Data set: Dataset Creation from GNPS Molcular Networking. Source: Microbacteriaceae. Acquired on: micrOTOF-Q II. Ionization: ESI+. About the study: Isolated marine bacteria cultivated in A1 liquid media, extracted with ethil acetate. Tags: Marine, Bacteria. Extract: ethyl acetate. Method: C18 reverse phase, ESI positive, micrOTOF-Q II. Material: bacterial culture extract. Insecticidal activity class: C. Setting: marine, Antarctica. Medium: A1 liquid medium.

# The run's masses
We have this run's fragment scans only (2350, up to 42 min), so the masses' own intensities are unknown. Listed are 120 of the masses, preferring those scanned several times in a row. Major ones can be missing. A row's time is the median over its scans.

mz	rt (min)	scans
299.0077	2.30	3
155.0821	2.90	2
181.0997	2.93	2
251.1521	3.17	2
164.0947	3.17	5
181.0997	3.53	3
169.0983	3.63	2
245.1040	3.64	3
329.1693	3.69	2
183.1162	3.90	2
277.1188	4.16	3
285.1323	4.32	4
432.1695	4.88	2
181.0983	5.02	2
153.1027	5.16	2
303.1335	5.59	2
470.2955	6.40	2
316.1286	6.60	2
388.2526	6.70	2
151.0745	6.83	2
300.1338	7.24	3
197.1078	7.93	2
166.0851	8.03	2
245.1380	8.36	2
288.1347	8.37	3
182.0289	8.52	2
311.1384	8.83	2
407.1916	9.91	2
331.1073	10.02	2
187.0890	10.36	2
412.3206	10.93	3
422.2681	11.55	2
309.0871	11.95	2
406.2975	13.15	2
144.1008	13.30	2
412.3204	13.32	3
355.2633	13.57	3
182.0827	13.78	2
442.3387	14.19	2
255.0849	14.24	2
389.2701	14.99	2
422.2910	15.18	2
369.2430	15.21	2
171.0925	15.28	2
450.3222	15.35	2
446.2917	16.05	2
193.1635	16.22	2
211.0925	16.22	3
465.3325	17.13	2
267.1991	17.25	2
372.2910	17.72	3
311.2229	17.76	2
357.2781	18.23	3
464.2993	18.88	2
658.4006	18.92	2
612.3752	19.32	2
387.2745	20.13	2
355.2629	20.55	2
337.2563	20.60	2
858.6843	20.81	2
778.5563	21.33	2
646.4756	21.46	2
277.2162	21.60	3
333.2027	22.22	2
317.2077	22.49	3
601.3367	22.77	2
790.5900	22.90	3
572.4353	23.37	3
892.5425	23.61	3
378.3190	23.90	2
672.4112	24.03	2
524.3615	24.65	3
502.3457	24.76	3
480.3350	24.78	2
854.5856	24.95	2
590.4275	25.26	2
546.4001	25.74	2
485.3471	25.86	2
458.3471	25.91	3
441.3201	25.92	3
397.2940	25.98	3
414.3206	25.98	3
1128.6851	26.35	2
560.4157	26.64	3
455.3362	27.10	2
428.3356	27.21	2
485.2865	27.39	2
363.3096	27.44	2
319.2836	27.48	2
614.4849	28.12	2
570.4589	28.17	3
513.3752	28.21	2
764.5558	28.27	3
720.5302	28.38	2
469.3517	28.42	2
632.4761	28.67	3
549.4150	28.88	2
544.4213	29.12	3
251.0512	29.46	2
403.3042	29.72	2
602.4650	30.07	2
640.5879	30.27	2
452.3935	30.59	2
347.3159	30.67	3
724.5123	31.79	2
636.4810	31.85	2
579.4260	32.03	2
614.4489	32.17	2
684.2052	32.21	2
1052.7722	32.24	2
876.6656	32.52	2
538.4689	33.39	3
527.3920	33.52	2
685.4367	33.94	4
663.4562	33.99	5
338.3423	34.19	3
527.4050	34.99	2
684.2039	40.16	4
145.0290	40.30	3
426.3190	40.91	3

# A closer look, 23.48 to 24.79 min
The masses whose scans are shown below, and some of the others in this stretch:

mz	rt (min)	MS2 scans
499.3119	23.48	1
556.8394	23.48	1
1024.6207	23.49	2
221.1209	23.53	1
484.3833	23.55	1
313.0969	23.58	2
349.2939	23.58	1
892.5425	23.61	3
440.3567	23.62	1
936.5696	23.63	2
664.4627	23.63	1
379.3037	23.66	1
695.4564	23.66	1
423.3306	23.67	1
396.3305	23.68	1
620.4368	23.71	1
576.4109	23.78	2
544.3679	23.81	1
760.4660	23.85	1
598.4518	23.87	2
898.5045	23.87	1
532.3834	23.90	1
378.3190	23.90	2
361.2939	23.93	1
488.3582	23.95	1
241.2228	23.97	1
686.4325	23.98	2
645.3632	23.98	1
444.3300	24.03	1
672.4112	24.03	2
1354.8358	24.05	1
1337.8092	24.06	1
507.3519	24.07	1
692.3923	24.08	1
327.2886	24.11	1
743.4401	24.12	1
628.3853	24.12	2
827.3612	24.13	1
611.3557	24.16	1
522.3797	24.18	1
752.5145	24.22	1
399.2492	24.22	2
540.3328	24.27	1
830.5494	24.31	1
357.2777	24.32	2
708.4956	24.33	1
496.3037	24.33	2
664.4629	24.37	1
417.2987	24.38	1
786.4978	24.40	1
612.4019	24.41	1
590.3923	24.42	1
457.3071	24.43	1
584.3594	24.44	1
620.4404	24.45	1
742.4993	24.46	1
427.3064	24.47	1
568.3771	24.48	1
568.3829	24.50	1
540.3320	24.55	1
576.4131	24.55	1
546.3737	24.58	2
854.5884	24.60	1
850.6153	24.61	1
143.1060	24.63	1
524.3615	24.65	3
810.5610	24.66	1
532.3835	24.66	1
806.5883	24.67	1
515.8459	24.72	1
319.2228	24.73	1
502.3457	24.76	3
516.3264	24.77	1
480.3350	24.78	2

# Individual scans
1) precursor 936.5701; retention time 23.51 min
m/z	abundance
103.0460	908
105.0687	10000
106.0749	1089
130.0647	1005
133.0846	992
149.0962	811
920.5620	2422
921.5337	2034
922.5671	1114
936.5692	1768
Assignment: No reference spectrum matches. No confident formula. Low-mass fragments fit 149.0962 C10H13O+, 130.0647 C9H8N+, 105.0687 C8H9+.

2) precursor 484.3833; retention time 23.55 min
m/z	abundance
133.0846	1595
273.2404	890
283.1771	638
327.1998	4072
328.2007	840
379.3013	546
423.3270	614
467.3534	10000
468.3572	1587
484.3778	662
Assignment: Likely formula C24H50O8 ([M+NH4]+, ion C24H54NO8+). This scan alone may not settle the call.
Peak formulas, by exact mass: m/z 484.3778 precursor; m/z 467.3534 C24H51O8+; m/z 327.1998 C14H31O8+; m/z 133.0846 C6H13O3+
Structure candidates for C24H50O8 [M+NH4]+, most likely first: 0.39 CCCCCCCCCCOCCOCCOCCOCCOCCOCCOCCO; 0.08 CC(C)CCCCCCCOCCOCCOCCOCCOCCOCCOCCO; 0.53 other

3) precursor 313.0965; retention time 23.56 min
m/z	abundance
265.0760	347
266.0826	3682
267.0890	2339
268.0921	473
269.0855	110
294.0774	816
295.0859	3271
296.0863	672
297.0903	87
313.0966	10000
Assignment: Likely formula C20H12N2O2 ([M+H]+, ion C20H13N2O2+).
Peak formulas, by exact mass: m/z 313.0966 precursor; m/z 295.0859 C20H11N2O+; m/z 266.0826 C19H10N2+•
Structure candidates for C20H12N2O2 [M+H]+, most likely first: 0.19 5,8-dihydroquinolino[4,3-b]acridine-6,13-dione, O=c1c2ccccc2[nH]c2cc3c(=O)[nH]c4ccccc4c3cc12; 0.13 5,12-dihydroquinolino[4,3-j]phenanthridine-6,13-dione, O=c1[nH]c2ccccc2c2cc3c(=O)[nH]c4ccccc4c3cc12; 0.10 O=c1[nH]c2ccccc2c2c1c(=O)[nH]c1c3ccccc3ccc12; 0.07 Quinacridone, O=c1c2ccccc2[nH]c2cc3c(=O)c4ccccc4[nH]c3cc12; 0.04 5,13-dihydroquinolino[2,3-a]acridine-8,14-dione, O=c1c2ccccc2[nH]c2c1ccc1[nH]c3ccccc3c(=O)c12; 0.47 other

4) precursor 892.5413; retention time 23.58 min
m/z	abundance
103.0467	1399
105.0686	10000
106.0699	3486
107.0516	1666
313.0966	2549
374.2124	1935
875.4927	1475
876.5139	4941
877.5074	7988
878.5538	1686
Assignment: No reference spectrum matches. No confident formula. Low-mass fragments fit 105.0686 C8H9+.

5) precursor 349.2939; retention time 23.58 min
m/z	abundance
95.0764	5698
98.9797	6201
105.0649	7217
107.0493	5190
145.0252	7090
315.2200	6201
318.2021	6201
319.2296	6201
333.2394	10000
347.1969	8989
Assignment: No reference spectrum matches. No confident formula. Low-mass fragments fit 107.0493 C7H7O+, 105.0649 C3H9N2O2+.

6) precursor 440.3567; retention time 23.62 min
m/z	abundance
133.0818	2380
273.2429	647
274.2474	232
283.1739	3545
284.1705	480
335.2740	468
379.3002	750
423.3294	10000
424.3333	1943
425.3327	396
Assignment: Likely formula C22H46O7 ([M+NH4]+, ion C22H50NO7+). This scan alone may not settle the call.
Peak formulas, by exact mass: m/z 423.3294 C22H47O7+; m/z 284.1705 C11H26NO7+; m/z 283.1739 C12H27O7+
Structure candidates for C22H46O7 [M+NH4]+, most likely first: 0.15 CCCCCCCCCCOCCOCCOCCOCCOCCOCCO; 0.85 other

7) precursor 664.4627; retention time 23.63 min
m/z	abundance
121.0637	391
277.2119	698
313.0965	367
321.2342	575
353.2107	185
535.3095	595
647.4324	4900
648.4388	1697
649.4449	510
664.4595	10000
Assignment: Likely formula C34H62O11 ([M+NH4]+, ion C34H66NO11+). Class: Benzene and substituted derivatives.
Peak formulas, by exact mass: m/z 664.4595 precursor; m/z 647.4324 C34H63O11+; m/z 535.3095 C26H47O11+; m/z 121.0637 C8H9O+
Structure candidates for C34H62O11 [M+NH4]+, most likely first: 0.48 Oxtoxynol-10, CC(C)(C)CC(C)(C)c1ccc(OCCOCCOCCOCCOCCOCCOCCOCCOCCOCCO)cc1; 0.07 CCCCCC(C)(C)c1ccc(OCCOCCOCCOCCOCCOCCOCCOCCOCCOCCO)cc1; 0.04 CCCCCCCCc1ccc(OCCOCCOCCOCCOCCOCCOCCOCCOCCOCCO)cc1; 0.04 CCCCCCCCc1ccccc1OCCOCCOCCOCCOCCOCCOCCOCCOCCOCCO; 0.37 other

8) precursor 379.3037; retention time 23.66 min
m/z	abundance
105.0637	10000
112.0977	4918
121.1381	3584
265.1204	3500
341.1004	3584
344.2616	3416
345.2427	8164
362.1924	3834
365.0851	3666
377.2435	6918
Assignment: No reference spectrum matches. No confident formula.

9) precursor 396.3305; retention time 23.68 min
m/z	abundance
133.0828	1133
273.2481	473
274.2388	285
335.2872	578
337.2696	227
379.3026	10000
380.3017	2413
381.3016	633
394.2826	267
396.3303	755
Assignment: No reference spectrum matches. Ranked ion formulas (unconfirmed): C24H46NOS+, score 0.09. Losses from the precursor: NH3 to 379.3026.

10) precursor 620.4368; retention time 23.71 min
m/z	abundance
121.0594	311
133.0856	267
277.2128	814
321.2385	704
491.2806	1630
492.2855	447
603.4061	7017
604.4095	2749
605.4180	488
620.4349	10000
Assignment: Best ion formula, uncertain: C32H62NO10+. This spectrum alone may not be enough to confirm it.
Peak formulas, by exact mass: m/z 620.4349 precursor; m/z 603.4061 C32H59O10+; m/z 491.2806 C24H43O10+
Structure candidates for C32H58O10 [M+NH4]+, most likely first: 0.31 Igepal CA, CC(C)(C)CC(C)(C)c1ccc(OCCOCCOCCOCCOCCOCCOCCOCCOCCO)cc1; 0.07 CCCCCCCCc1ccc(OCCOCCOCCOCCOCCOCCOCCOCCOCCO)cc1; 0.62 other

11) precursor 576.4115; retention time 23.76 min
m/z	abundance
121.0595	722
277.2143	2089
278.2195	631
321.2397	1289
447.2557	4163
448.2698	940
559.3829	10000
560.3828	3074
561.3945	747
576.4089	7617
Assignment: Tentatively Anapoe-X-114, CC(C)(C)CC(C)(C)c1ccc(OCCOCCOCCOCCOCCOCCOCCOCCO)cc1 (C30H54O9, [M+NH4]+).
Peak formulas, by exact mass: m/z 576.4089 precursor; m/z 559.3829 C30H55O9+; m/z 447.2557 C22H39O9+; m/z 277.2143 C18H29O2+
Structure candidates for C30H54O9 [M+NH4]+, most likely first: 0.61 Anapoe-X-114, CC(C)(C)CC(C)(C)c1ccc(OCCOCCOCCOCCOCCOCCOCCOCCO)cc1; 0.39 other

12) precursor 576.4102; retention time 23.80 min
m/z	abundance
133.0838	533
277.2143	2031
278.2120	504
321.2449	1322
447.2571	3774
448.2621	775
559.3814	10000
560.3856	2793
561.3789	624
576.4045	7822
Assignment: Best ion formula, uncertain: C30H58NO9+. This spectrum alone may not be enough to confirm it.
Peak formulas, by exact mass: m/z 576.4045 precursor; m/z 559.3814 C30H55O9+; m/z 447.2571 C22H39O9+; m/z 277.2143 C18H29O2+
Structure candidates for C30H54O9 [M+NH4]+, most likely first: 0.24 Anapoe-X-114, CC(C)(C)CC(C)(C)c1ccc(OCCOCCOCCOCCOCCOCCOCCOCCO)cc1; 0.16 CCCCCCCCc1ccc(OCCOCCOCCOCCOCCOCCOCCOCCO)cc1; 0.60 other

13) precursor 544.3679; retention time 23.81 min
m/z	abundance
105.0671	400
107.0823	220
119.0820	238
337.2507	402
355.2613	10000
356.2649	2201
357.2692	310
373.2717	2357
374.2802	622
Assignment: Likely formula C32H46O6 ([M+NH4]+, ion C32H50NO6+). Class: Steroids and steroid derivatives.
Peak formulas, by exact mass: m/z 373.2717 C24H37O3+; m/z 355.2613 C24H35O2+; m/z 337.2507 C24H33O+

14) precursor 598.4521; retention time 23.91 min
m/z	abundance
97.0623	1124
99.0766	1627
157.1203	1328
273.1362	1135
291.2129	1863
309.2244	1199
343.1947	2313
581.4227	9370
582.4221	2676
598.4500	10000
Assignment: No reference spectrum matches. No confident formula. Losses from the precursor: NH3 to 581.4227.

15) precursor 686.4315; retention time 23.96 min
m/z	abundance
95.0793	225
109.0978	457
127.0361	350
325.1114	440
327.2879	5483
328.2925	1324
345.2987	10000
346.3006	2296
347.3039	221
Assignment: Best ion formula, uncertain: C32H64NO14+.
Peak formulas, by exact mass: m/z 345.2987 C20H41O4+; m/z 327.2879 C20H39O3+; m/z 325.1114 C12H21O10+

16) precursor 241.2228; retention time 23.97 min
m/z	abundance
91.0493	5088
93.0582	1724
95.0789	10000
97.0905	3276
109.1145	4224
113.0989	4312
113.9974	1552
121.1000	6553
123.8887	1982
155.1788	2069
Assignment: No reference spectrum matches. No confident formula.

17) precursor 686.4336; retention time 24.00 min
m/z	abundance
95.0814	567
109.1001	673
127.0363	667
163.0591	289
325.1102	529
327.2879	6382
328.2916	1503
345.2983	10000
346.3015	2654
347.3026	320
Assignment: Best ion formula, uncertain: C32H64NO14+.
Peak formulas, by exact mass: m/z 345.2983 C20H41O4+; m/z 327.2879 C20H39O3+; m/z 325.1102 C12H21O10+; m/z 109.1001 C8H13+

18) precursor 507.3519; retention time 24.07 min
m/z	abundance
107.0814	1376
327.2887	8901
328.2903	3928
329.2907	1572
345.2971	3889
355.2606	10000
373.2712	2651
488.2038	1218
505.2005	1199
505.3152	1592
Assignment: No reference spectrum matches. No confident formula. Losses from the precursor: C6H10O5 to 345.2971.

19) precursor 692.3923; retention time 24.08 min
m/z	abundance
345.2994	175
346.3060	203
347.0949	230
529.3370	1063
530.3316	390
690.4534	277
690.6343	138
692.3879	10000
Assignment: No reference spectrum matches. Ranked ion formulas (unconfirmed): C37H59NO9P+, score 0.10.

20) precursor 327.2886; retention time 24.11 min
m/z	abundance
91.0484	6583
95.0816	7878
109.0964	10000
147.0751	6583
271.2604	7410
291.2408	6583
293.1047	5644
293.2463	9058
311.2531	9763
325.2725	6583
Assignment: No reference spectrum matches. No confident formula.

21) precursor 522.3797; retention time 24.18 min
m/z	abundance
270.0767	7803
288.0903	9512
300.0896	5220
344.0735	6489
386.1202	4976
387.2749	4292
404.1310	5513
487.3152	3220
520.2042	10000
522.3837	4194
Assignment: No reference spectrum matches. No confident formula.

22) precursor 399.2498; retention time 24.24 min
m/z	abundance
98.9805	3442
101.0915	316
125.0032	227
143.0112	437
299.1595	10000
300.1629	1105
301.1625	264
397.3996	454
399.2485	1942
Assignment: [M+H]+ of C18H39O7P; a weak lead is Tri(butoxyethyl)phosphate, CCCCOCCOP(=O)(OCCOCCCC)OCCOCCCC or something close to it. Class: Organic phosphoric acids and derivatives.
Peak formulas, by exact mass: m/z 399.2485 precursor; m/z 299.1595 C12H28O6P+
Structure candidates for C18H39O7P [M+H]+, most likely first: 0.53 Tri(butoxyethyl)phosphate, CCCCOCCOP(=O)(OCCOCCCC)OCCOCCCC; 0.08 tris[1-(2-methylpropoxy)ethyl] phosphate, CC(C)COC(C)OP(=O)(OC(C)OCC(C)C)OC(C)OCC(C)C; 0.39 other

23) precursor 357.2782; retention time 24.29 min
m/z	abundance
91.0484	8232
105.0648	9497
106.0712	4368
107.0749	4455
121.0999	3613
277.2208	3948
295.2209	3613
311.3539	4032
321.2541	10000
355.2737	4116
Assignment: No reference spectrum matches. No confident formula. Losses from the precursor: 2 H2O to 321.2541. Low-mass fragments fit 121.0999 C9H13+, 105.0648 C3H9N2O2+.

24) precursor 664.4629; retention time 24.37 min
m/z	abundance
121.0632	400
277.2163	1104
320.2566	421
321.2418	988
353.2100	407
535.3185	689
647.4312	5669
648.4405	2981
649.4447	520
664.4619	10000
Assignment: [M+NH4]+ of C34H62O11; a weak lead is Oxtoxynol-10, CC(C)(C)CC(C)(C)c1ccc(OCCOCCOCCOCCOCCOCCOCCOCCOCCOCCO)cc1 or something close to it.
Peak formulas, by exact mass: m/z 664.4619 precursor; m/z 647.4312 C34H63O11+; m/z 353.2100 C23H29O3+; m/z 321.2418 C20H33O3+; m/z 320.2566 C20H34NO2+; m/z 277.2163 C18H29O2+
Structure candidates for C34H62O11 [M+NH4]+, most likely first: 0.29 Oxtoxynol-10, CC(C)(C)CC(C)(C)c1ccc(OCCOCCOCCOCCOCCOCCOCCOCCOCCOCCO)cc1; 0.07 CCCCCC(C)(C)c1ccc(OCCOCCOCCOCCOCCOCCOCCOCCOCCOCCO)cc1; 0.04 CCCCCCCCc1ccc(OCCOCCOCCOCCOCCOCCOCCOCCOCCOCCO)cc1; 0.04 CCCCCCCCc1ccccc1OCCOCCOCCOCCOCCOCCOCCOCCOCCOCCO; 0.56 other

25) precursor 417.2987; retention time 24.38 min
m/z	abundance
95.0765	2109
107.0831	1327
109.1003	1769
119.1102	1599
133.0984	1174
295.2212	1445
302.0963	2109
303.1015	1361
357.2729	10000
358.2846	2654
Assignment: Best ion formula, uncertain: C24H42NaO4+.
Peak formulas, by exact mass: m/z 358.2846 C24H38O2+•; m/z 357.2729 C22H38NaO2+; m/z 109.1003 C8H13+

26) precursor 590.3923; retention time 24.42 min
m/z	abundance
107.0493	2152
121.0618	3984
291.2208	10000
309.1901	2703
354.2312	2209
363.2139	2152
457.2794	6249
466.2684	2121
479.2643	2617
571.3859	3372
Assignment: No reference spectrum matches. No confident formula. Low-mass fragments fit 107.0493 C7H7O+.

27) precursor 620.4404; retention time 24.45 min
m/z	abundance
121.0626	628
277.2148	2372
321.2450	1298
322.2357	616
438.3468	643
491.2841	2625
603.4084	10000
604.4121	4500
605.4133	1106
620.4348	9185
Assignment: [M+NH4]+ of C32H58O10; a weak lead is Igepal CA, CC(C)(C)CC(C)(C)c1ccc(OCCOCCOCCOCCOCCOCCOCCOCCOCCO)cc1 or something close to it.
Peak formulas, by exact mass: m/z 620.4348 precursor; m/z 603.4084 C32H59O10+; m/z 491.2841 C24H43O10+; m/z 322.2357 C19H32NO3+; m/z 321.2450 C23H31N+•; m/z 277.2148 C18H29O2+
Structure candidates for C32H58O10 [M+NH4]+, most likely first: 0.31 Igepal CA, CC(C)(C)CC(C)(C)c1ccc(OCCOCCOCCOCCOCCOCCOCCOCCOCCO)cc1; 0.69 other

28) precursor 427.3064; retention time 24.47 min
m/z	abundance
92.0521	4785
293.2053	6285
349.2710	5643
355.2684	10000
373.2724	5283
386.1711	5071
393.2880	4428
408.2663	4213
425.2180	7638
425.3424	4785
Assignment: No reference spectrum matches. No confident formula. Losses from the precursor: 3 H2O to 373.2724.

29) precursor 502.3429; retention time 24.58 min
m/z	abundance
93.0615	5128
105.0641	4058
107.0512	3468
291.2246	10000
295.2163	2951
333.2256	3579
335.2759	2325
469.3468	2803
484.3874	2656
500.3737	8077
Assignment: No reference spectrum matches. No confident formula.

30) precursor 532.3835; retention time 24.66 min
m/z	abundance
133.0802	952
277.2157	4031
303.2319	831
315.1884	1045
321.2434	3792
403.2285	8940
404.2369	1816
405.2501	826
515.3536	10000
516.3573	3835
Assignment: Tentatively CC(C)(C)CC(C)(C)c1ccc(OCCOCCOCCOCCOCCOCCOCCO)cc1 (C28H50O8, [M+NH4]+).

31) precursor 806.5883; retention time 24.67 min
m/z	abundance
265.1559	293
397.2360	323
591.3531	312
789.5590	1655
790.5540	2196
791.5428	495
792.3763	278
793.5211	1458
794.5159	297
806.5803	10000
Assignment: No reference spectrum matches. No confident formula. Losses from the precursor: NH3 to 789.5590.

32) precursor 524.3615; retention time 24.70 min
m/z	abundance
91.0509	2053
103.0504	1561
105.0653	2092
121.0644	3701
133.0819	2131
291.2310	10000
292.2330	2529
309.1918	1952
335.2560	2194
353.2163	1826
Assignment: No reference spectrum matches. No confident formula. Low-mass fragments fit 121.0644 C8H9O+, 105.0653 C3H9N2O2+.

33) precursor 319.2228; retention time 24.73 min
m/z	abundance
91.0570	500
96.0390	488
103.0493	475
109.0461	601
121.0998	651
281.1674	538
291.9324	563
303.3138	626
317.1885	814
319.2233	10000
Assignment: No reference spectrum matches. No confident formula. Low-mass fragments fit 121.0998 C9H13+, 103.0493 C3H7N2O2+.

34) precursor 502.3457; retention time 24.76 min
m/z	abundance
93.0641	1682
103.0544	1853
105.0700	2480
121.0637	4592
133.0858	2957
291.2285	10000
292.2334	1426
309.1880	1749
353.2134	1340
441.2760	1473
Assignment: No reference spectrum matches. No confident formula. Low-mass fragments fit 133.0858 C6H13O3+, 105.0700 C8H9+, 103.0544 C8H7+. Commonly read as 133.0858 (polyethylene glycol unit), though other structures fit.

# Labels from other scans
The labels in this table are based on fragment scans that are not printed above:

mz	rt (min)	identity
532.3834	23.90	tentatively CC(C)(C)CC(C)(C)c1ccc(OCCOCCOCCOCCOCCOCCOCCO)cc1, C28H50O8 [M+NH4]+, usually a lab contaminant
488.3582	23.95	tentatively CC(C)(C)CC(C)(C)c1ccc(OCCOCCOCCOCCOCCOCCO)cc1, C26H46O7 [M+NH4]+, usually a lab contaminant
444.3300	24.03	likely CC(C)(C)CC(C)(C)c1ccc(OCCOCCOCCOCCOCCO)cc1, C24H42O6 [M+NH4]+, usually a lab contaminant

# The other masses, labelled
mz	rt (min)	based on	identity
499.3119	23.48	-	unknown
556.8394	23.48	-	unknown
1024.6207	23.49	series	probably an ethoxylated polymer, in a series with steps of C2H4O
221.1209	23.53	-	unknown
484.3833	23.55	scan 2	probably C24H50O8 [M+NH4]+
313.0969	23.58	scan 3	probably C20H12N2O2 [M+H]+
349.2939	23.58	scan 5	unknown
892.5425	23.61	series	probably an ethoxylated polymer, in a series with steps of C2H4O
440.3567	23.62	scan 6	probably C22H46O7 [M+NH4]+
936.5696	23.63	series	probably an ethoxylated polymer, in a series with steps of C2H4O
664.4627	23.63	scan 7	probably C34H62O11 [M+NH4]+
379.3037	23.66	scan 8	unknown
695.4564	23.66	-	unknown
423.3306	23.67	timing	probably [M+H]+ of the molecule that gives 440.3567 (C22H46O7)
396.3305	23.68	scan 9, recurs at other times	unknown (perhaps background, or a peak's tail)
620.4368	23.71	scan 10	tentatively C32H62NO10+
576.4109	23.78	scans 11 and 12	tentatively Anapoe-X-114, C30H54O9 [M+NH4]+, usually a lab contaminant
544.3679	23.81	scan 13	probably C32H46O6 [M+NH4]+
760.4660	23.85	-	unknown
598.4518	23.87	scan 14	unknown
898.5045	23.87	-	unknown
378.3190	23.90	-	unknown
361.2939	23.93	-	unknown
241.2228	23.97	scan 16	unknown
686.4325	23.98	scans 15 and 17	tentatively C32H64NO14+
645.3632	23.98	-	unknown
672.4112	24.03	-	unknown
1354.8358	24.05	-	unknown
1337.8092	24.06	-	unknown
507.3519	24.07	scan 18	unknown
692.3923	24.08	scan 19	unknown
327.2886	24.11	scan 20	unknown
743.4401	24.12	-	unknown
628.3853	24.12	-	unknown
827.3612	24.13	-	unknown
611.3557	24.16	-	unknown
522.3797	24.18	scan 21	unknown
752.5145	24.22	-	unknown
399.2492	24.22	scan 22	tentatively Tri(butoxyethyl)phosphate or an isomer, C18H39O7P [M+H]+, usually a lab contaminant
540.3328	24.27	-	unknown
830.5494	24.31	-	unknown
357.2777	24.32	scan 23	unknown
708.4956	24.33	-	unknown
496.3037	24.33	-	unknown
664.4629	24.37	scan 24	tentatively Oxtoxynol-10 or an isomer, C34H62O11 [M+NH4]+, usually a lab contaminant
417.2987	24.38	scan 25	tentatively C24H42NaO4+
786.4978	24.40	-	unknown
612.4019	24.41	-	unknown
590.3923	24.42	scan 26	unknown
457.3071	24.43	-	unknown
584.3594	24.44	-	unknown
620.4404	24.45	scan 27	tentatively Igepal CA or an isomer, C32H58O10 [M+NH4]+, usually a lab contaminant
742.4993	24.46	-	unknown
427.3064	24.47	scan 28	unknown
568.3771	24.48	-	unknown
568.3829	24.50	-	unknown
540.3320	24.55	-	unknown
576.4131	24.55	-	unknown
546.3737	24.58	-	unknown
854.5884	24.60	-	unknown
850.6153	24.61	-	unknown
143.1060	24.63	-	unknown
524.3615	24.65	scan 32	unknown
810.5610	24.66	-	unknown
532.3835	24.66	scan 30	tentatively CC(C)(C)CC(C)(C)c1ccc(OCCOCCOCCOCCOCCOCCOCCO)cc1, C28H50O8 [M+NH4]+, usually a lab contaminant
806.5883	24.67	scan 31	unknown
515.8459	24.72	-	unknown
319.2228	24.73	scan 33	unknown
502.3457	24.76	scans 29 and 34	unknown
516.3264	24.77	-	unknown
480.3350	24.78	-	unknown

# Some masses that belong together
- At 23.62 min, 2 masses probably come from one molecule, C22H46O7: 440.3567 [M+NH4]+ and 423.3306 [M+H]+.